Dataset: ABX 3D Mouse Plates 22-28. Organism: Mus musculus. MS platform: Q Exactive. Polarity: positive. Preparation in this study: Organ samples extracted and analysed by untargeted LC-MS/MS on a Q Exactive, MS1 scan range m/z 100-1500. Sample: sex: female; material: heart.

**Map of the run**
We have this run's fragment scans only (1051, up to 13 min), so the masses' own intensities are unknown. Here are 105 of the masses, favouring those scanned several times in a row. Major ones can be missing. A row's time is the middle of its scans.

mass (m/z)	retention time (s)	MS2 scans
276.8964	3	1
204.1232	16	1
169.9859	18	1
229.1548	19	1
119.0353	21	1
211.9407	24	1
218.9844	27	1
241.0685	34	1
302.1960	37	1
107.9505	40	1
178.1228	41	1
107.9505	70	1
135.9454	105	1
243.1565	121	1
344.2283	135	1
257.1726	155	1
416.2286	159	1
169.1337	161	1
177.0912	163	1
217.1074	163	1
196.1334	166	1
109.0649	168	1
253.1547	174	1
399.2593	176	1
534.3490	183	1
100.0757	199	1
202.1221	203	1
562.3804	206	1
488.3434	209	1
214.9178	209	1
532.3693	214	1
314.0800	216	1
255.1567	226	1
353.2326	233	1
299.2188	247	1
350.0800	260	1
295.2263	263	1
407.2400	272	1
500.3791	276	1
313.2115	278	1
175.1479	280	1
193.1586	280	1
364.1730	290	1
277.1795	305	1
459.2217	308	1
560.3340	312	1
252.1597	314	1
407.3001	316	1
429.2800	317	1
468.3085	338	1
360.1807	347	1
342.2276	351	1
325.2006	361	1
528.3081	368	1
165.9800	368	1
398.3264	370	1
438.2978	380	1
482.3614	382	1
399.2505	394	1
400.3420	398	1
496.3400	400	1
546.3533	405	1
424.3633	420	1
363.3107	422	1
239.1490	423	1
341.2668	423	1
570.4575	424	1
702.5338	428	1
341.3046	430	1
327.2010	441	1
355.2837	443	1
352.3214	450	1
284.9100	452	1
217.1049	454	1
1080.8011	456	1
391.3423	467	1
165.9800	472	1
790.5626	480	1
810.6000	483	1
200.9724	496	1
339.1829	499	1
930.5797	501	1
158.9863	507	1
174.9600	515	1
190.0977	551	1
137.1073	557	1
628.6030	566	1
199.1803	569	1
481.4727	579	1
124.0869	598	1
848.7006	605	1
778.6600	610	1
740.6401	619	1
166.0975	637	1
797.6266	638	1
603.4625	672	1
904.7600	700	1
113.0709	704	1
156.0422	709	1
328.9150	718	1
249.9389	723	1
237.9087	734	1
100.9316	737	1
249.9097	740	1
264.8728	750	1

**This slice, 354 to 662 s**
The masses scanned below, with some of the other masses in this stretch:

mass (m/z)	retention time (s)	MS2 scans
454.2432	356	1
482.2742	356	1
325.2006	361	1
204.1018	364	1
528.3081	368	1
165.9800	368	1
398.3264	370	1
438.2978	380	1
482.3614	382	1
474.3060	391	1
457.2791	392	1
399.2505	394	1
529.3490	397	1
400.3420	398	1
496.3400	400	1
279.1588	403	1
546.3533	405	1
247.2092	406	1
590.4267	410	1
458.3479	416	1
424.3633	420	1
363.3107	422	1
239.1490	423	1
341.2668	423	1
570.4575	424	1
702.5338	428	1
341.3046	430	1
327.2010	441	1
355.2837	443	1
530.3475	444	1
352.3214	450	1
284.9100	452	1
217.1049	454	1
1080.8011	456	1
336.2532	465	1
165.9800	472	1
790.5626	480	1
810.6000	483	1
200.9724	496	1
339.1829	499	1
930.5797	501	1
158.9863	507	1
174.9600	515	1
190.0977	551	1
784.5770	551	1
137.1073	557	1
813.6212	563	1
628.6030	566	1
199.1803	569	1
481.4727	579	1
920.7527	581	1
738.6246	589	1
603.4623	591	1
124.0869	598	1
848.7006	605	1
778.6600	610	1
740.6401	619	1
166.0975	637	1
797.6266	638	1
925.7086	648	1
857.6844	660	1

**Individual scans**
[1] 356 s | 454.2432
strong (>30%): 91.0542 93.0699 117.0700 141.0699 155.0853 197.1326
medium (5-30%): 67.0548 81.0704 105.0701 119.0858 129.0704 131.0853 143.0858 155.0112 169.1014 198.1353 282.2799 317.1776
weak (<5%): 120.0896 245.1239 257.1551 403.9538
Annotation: C23H36NO8+; most likely C23H32O8 as [M+NH4]+. No structure assigned. Confidence 0.95.
Fragment ions: m/z 67.0548 C5H7+ | m/z 81.0704 C6H9+ | m/z 91.0542 C7H7+ | m/z 93.0699 C7H9+ | m/z 105.0701 C8H9+ | m/z 117.0700 C9H9+ | m/z 119.0858 C9H11+ | m/z 129.0704 C10H9+ | m/z 131.0853 C10H11+ | m/z 141.0699 C11H9+ | m/z 143.0858 C11H11+ | m/z 155.0853 C12H11+ | m/z 169.1014 C13H13+ | m/z 197.1326 C15H17+ | m/z 257.1551 C17H21O2+

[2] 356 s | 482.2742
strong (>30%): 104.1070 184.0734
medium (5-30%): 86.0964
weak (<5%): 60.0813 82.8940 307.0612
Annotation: Low-mass fragments fit 104.1070 C5H14NO+, 86.0964 C5H12N+. Possible markers: 104.1070 (choline). Ranked ion formulas (unconfirmed): C25H40NO8+ 0.45.

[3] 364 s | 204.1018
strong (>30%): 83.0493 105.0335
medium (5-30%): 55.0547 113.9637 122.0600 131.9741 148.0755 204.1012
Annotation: Ion formula C12H14NO2+; adduct and structure open. Confidence 1.00. Likely class: Benzene and substituted derivatives.
Fragment ions: m/z 55.0547 C4H7+ | m/z 83.0493 C5H7O+ | m/z 105.0335 C7H5O+ (loss of C5H9NO) | m/z 122.0600 C7H8NO+ (loss of C5H6O) | m/z 148.0755 C9H10NO+ (loss of C3H4O) | m/z 204.1012 C12H14NO2+ (precursor)

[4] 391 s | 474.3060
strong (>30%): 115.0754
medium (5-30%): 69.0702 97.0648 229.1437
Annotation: Tentatively 1,8,15,22-tetraoxacyclooctacosane-2,9,16,23-tetrone, O=C1CCCCCOC(=O)CCCCCOC(=O)CCCCCOC(=O)CCCCCO1 (C24H40O8, [M+NH4]+). Confidence 0.55.
Chance of each structure for C24H40O8 [M+NH4]+: 1,8,15,22-tetraoxacyclooctacosane-2,9,16,23-tetrone, O=C1CCCCCOC(=O)CCCCCOC(=O)CCCCCOC(=O)CCCCCO1, p=0.55 | CC1CCCC(=O)OC(C)CCCC(=O)OC(C)CCCC(=O)OC(C)CCCC(=O)O1 (in silico), p=0.04 | none of these, p=0.41
Fragment ions: m/z 69.0702 C5H9+ | m/z 97.0648 C6H9O+ | m/z 115.0754 C6H11O2+ | m/z 229.1437 C12H21O4+

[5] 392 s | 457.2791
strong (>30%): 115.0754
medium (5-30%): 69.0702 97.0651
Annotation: Elutes with scan 4, and together they fit one molecule, C24H40O8, as [M+NH4]+ there and [M+H]+ here. That would make the ion C24H41O8+.
Fragment ions: m/z 69.0702 C5H9+ | m/z 97.0651 C6H9O+ | m/z 115.0754 C6H11O2+

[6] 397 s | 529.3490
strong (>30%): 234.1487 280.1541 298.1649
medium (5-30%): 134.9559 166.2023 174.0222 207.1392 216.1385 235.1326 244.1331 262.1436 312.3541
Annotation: Ranked ion formulas (unconfirmed): C27H49N2O8+ 0.56. Assuming C27H49N2O8+: assigned ions: 298.1649 C15H24NO5+, 280.1541 C15H22NO4+, 262.1436 C15H20NO3+, 244.1331 C15H18NO2+, 235.1326 C14H19O3+, 234.1487 C14H20NO2+, 216.1385 C14H18NO+.

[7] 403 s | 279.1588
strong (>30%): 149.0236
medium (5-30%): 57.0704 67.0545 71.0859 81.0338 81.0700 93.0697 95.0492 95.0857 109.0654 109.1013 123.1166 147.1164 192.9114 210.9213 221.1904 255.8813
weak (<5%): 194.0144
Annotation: C16H23O4+; most likely C16H22O4 as [M+H]+. No structure assigned. Confidence 0.99. Likely class: Benzene and substituted derivatives.
Fragment ions: m/z 57.0704 C4H9+ | m/z 67.0545 C5H7+ | m/z 71.0859 C5H11+ | m/z 81.0338 C5H5O+ | m/z 81.0700 C6H9+ | m/z 93.0697 C7H9+ | m/z 95.0492 C6H7O+ | m/z 95.0857 C7H11+ | m/z 109.0654 C7H9O+ | m/z 109.1013 C8H13+ | m/z 123.1166 C9H15+ | m/z 147.1164 C11H15+ | m/z 149.0236 C8H5O3+

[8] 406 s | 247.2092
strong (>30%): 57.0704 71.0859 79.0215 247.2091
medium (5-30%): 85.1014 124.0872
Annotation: C14H31OS+; most likely C14H30OS as [M+H]+. No structure assigned. Confidence 0.98.
Chance of each structure for C14H30OS [M+H]+: 1-ethylsulfinyldodecane, CCCCCCCCCCCCS(=O)CC, p=0.47 | none of these, p=0.53
Fragment ions: m/z 57.0704 C4H9+ | m/z 71.0859 C5H11+ | m/z 79.0215 C2H7OS+ | m/z 85.1014 C6H13+ | m/z 247.2091 C14H31OS+ (precursor)

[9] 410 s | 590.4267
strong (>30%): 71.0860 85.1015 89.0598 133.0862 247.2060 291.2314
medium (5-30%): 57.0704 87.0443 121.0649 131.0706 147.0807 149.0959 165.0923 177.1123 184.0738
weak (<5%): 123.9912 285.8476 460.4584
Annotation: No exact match. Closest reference: Nonoxynol-9, CCCCCCCCCc1ccc(OCCOCCOCCOCCOCCOCCOCCOCCOCCO)cc1 ([M+NH4]+ 634.4525), shifted by -44.0262 (-C2H4O). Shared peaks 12, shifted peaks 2. Ion C31H60NO9+, neutral C31H56O9. Treat the relationship as a lead only.
Fragment ions: m/z 57.0704 C4H9+ | m/z 71.0860 C5H11+ | m/z 85.1015 C6H13+ | m/z 87.0443 C4H7O2+ | m/z 121.0649 C8H9O+ | m/z 131.0706 C6H11O3+ | m/z 147.0807 C10H11O+ | m/z 149.0959 C10H13O+ | m/z 247.2060 C17H27O+ | m/z 291.2314 C19H31O2+

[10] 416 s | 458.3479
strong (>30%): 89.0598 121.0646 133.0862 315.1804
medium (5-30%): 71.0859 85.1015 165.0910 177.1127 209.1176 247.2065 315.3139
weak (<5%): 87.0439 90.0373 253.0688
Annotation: Ion formula C25H48NO6+; adduct and structure open. Confidence 1.00. Likely class: Benzene and substituted derivatives.
Fragment ions: m/z 71.0859 C5H11+ | m/z 85.1015 C6H13+ | m/z 87.0439 C4H7O2+ | m/z 121.0646 C8H9O+ | m/z 165.0910 C10H13O2+ | m/z 209.1176 C12H17O3+ | m/z 247.2065 C17H27O+ | m/z 315.1804 C16H27O6+

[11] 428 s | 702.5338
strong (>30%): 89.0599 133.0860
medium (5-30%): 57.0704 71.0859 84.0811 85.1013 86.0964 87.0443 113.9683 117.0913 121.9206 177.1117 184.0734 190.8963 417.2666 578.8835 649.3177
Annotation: C35H76NO12+; most likely C35H72O12 as [M+NH4]+. No structure assigned. Confidence 0.92. Likely class: Organooxygen compounds.
Fragment ions: m/z 57.0704 C4H9+ | m/z 71.0859 C5H11+ | m/z 85.1013 C6H13+ | m/z 87.0443 C4H7O2+ | m/z 89.0599 C4H9O2+ | m/z 117.0913 C6H13O2+ | m/z 133.0860 C6H13O3+ | m/z 177.1117 C8H17O4+

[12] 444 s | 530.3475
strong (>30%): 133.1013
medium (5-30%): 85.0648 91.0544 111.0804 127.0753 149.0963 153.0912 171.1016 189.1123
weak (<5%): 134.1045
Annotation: C31H48NO6+; most likely C31H44O6 as [M+NH4]+. No structure assigned. Confidence 0.90. Likely class: Benzene and substituted derivatives.
Fragment ions: m/z 85.0648 C5H9O+ | m/z 91.0544 C7H7+ | m/z 111.0804 C7H11O+ | m/z 127.0753 C7H11O2+ | m/z 133.1013 C10H13+ | m/z 149.0963 C10H13O+ | m/z 153.0912 C9H13O2+ | m/z 171.1016 C9H15O3+ | m/z 189.1123 C9H17O4+

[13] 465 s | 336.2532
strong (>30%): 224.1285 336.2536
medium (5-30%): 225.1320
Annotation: Ion formula C20H34NO3+; adduct and structure open. Confidence 0.99.
Fragment ions: m/z 224.1285 C12H18NO3+ | m/z 336.2536 C20H34NO3+ (precursor)

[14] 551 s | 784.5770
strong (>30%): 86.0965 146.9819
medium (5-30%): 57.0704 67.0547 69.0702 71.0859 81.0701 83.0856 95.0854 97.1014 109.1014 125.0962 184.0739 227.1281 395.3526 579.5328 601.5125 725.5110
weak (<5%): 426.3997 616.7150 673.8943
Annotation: Low-mass fragments fit 125.0962 C8H13O+, 109.1014 C8H13+, 97.1014 C7H13+, 95.0854 C7H11+, 86.0965 C5H12N+, 83.0856 C6H11+, 81.0701 C6H9+, 71.0859 C5H11+, 69.0702 C5H9+, 67.0547 C5H7+, 57.0704 C4H9+.

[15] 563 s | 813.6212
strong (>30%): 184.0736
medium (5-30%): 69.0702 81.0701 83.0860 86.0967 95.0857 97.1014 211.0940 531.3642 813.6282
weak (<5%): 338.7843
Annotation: Low-mass fragments fit 97.1014 C7H13+, 95.0857 C7H11+, 86.0967 C5H12N+, 83.0860 C6H11+, 81.0701 C6H9+, 69.0702 C5H9+.

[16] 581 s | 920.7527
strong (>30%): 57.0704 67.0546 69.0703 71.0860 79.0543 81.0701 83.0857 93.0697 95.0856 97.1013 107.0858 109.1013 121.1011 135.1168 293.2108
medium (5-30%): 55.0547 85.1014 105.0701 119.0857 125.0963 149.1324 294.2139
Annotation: Low-mass fragments fit 149.1324 C11H17+, 135.1168 C10H15+, 125.0963 C8H13O+, 121.1011 C9H13+, 119.0857 C9H11+, 109.1013 C8H13+, 107.0858 C8H11+, 105.0701 C8H9+, 97.1013 C7H13+, 95.0856 C7H11+, 93.0697 C7H9+, 85.1014 C6H13+, 83.0857 C6H11+, 81.0701 C6H9+, 79.0543 C6H7+, 71.0860 C5H11+, 69.0703 C5H9+, 67.0546 C5H7+, 57.0704 C4H9+, 55.0547 C4H7+.

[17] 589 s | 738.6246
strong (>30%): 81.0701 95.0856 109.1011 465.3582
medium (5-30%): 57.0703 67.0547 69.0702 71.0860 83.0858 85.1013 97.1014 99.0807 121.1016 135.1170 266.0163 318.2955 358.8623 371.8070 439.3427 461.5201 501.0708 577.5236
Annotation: Tentative composition C44H84NO7+.
Fragment ions: m/z 57.0703 C4H9+ | m/z 67.0547 C5H7+ | m/z 69.0702 C5H9+ | m/z 71.0860 C5H11+ | m/z 81.0701 C6H9+ | m/z 83.0858 C6H11+ | m/z 85.1013 C6H13+ | m/z 95.0856 C7H11+ | m/z 97.1014 C7H13+ | m/z 99.0807 C6H11O+ | m/z 109.1011 C8H13+ | m/z 121.1016 C9H13+ | m/z 135.1170 C10H15+ | m/z 439.3427 C26H47O5+ | m/z 465.3582 C28H49O5+

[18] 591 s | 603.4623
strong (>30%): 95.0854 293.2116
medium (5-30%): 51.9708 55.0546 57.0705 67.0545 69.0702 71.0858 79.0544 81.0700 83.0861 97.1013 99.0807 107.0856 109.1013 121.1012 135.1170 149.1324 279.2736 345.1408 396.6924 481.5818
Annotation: Ranked ion formulas (unconfirmed): C37H63O6+ 0.78. If right, neutral C37H62O6, [M+H]+. Assuming C37H63O6+: peaks explained: 293.2116 C18H29O3+, 149.1324 C11H17+, 135.1170 C10H15+, 121.1012 C9H13+, 109.1013 C8H13+, 107.0856 C8H11+, 99.0807 C6H11O+, 97.1013 C7H13+, 95.0854 C7H11+, 83.0861 C6H11+, 81.0700 C6H9+, 79.0544 C6H7+, 71.0858 C5H11+, 69.0702 C5H9+, 67.0545 C5H7+, 57.0705 C4H9+, 55.0546 C4H7+.

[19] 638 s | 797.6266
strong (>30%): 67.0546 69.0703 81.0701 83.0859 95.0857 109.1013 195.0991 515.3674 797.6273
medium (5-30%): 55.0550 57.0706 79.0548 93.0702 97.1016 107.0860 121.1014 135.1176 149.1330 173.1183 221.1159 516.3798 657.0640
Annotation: Tentative composition C48H86NaO7+. Confidence 0.61. Likely class: Glycerolipids.
Fragment ions: m/z 55.0550 C4H7+ | m/z 57.0706 C4H9+ | m/z 67.0546 C5H7+ | m/z 69.0703 C5H9+ | m/z 79.0548 C6H7+ | m/z 81.0701 C6H9+ | m/z 83.0859 C6H11+ | m/z 93.0702 C7H9+ | m/z 95.0857 C7H11+ | m/z 97.1016 C7H13+ | m/z 107.0860 C8H11+ | m/z 109.1013 C8H13+ | m/z 121.1014 C9H13+ | m/z 135.1176 C10H15+ | m/z 149.1330 C11H17+ | m/z 173.1183 C9H17O3+ | m/z 195.0991 C9H16NaO3+ | m/z 221.1159 C11H18NaO3+ | m/z 797.6273 C48H86NaO7+ (precursor)

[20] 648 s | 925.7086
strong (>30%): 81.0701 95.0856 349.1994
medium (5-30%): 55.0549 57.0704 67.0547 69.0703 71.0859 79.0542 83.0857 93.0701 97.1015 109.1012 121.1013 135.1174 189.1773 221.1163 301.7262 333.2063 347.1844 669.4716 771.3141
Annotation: Low-mass fragments fit 135.1174 C10H15+, 121.1013 C9H13+, 109.1012 C8H13+, 97.1015 C7H13+, 95.0856 C7H11+, 93.0701 C7H9+, 83.0857 C6H11+, 81.0701 C6H9+, 79.0542 C6H7+, 71.0859 C5H11+, 69.0703 C5H9+, 67.0547 C5H7+, 57.0704 C4H9+, 55.0549 C4H7+.

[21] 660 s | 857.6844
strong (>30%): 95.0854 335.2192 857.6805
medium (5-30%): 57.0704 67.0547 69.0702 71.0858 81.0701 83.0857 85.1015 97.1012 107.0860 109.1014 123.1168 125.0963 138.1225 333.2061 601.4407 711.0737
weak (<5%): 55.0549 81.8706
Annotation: Low-mass fragments fit 125.0963 C8H13O+, 123.1168 C9H15+, 109.1014 C8H13+, 107.0860 C8H11+, 97.1012 C7H13+, 95.0854 C7H11+, 85.1015 C6H13+, 83.0857 C6H11+, 81.0701 C6H9+, 71.0858 C5H11+, 69.0702 C5H9+, 67.0547 C5H7+, 57.0704 C4H9+.

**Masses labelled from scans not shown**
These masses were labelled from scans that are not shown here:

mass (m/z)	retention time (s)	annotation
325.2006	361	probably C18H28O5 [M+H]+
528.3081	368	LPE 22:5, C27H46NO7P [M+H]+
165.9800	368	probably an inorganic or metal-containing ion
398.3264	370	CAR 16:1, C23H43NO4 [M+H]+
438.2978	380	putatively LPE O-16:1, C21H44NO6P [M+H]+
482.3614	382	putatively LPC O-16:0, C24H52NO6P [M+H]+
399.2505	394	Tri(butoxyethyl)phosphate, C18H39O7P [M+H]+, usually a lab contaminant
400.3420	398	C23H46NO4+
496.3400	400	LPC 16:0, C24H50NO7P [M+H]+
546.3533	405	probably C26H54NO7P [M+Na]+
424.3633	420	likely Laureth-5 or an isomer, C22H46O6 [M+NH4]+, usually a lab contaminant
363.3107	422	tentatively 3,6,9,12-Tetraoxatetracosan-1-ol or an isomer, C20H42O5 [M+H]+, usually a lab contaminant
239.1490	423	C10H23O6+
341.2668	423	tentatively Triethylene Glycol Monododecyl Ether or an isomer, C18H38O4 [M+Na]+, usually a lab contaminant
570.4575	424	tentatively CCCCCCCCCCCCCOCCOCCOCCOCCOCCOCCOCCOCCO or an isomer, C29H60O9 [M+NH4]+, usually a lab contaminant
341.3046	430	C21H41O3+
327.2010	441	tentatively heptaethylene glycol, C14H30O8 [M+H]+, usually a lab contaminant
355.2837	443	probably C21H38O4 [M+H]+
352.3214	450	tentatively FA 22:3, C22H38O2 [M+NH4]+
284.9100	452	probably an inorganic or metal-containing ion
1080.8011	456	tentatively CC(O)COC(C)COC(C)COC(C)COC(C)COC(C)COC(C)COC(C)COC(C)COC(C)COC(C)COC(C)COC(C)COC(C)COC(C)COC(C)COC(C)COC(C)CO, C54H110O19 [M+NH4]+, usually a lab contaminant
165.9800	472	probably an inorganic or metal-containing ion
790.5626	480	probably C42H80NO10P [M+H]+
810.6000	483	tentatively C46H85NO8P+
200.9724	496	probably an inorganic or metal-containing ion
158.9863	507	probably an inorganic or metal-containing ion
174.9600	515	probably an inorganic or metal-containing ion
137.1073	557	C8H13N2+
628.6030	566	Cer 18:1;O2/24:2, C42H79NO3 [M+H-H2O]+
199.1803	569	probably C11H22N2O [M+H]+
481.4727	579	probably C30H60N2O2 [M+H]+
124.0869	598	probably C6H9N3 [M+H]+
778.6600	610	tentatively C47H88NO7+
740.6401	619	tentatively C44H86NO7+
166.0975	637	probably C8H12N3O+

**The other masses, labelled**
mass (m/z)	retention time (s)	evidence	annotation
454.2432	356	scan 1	probably C23H32O8 [M+NH4]+
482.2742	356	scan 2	unassigned
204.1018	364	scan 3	C12H14NO2+
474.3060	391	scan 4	tentatively 1,8,15,22-tetraoxacyclooctacosane-2,9,16,23-tetrone, C24H40O8 [M+NH4]+, usually a lab contaminant
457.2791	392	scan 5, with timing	probably [M+H]+ of the molecule that gives 474.3060 (C24H40O8), usually a lab contaminant
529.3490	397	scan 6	unassigned
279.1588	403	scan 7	probably C16H22O4 [M+H]+
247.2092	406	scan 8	probably C14H30OS [M+H]+
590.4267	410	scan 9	probably C31H56O9 [M+NH4]+
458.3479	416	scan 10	C25H48NO6+
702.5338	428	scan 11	probably C35H72O12 [M+NH4]+
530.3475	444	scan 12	probably C31H44O6 [M+NH4]+
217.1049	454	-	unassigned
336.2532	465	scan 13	C20H34NO3+
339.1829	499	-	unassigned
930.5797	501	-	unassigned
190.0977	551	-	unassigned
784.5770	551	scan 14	unassigned
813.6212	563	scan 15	unassigned
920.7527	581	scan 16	unassigned
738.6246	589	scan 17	tentatively C44H84NO7+
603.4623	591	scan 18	unassigned
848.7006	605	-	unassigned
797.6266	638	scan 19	tentatively C48H86NaO7+
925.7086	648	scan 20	unassigned
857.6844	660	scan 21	unassigned

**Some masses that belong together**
- At 391 s, 2 masses probably come from one molecule, tentatively 1,8,15,22-tetraoxacyclooctacosane-2,9,16,23-tetrone (C24H40O8), usually a lab contaminant: 474.3060 [M+NH4]+ and 457.2791 [M+H]+.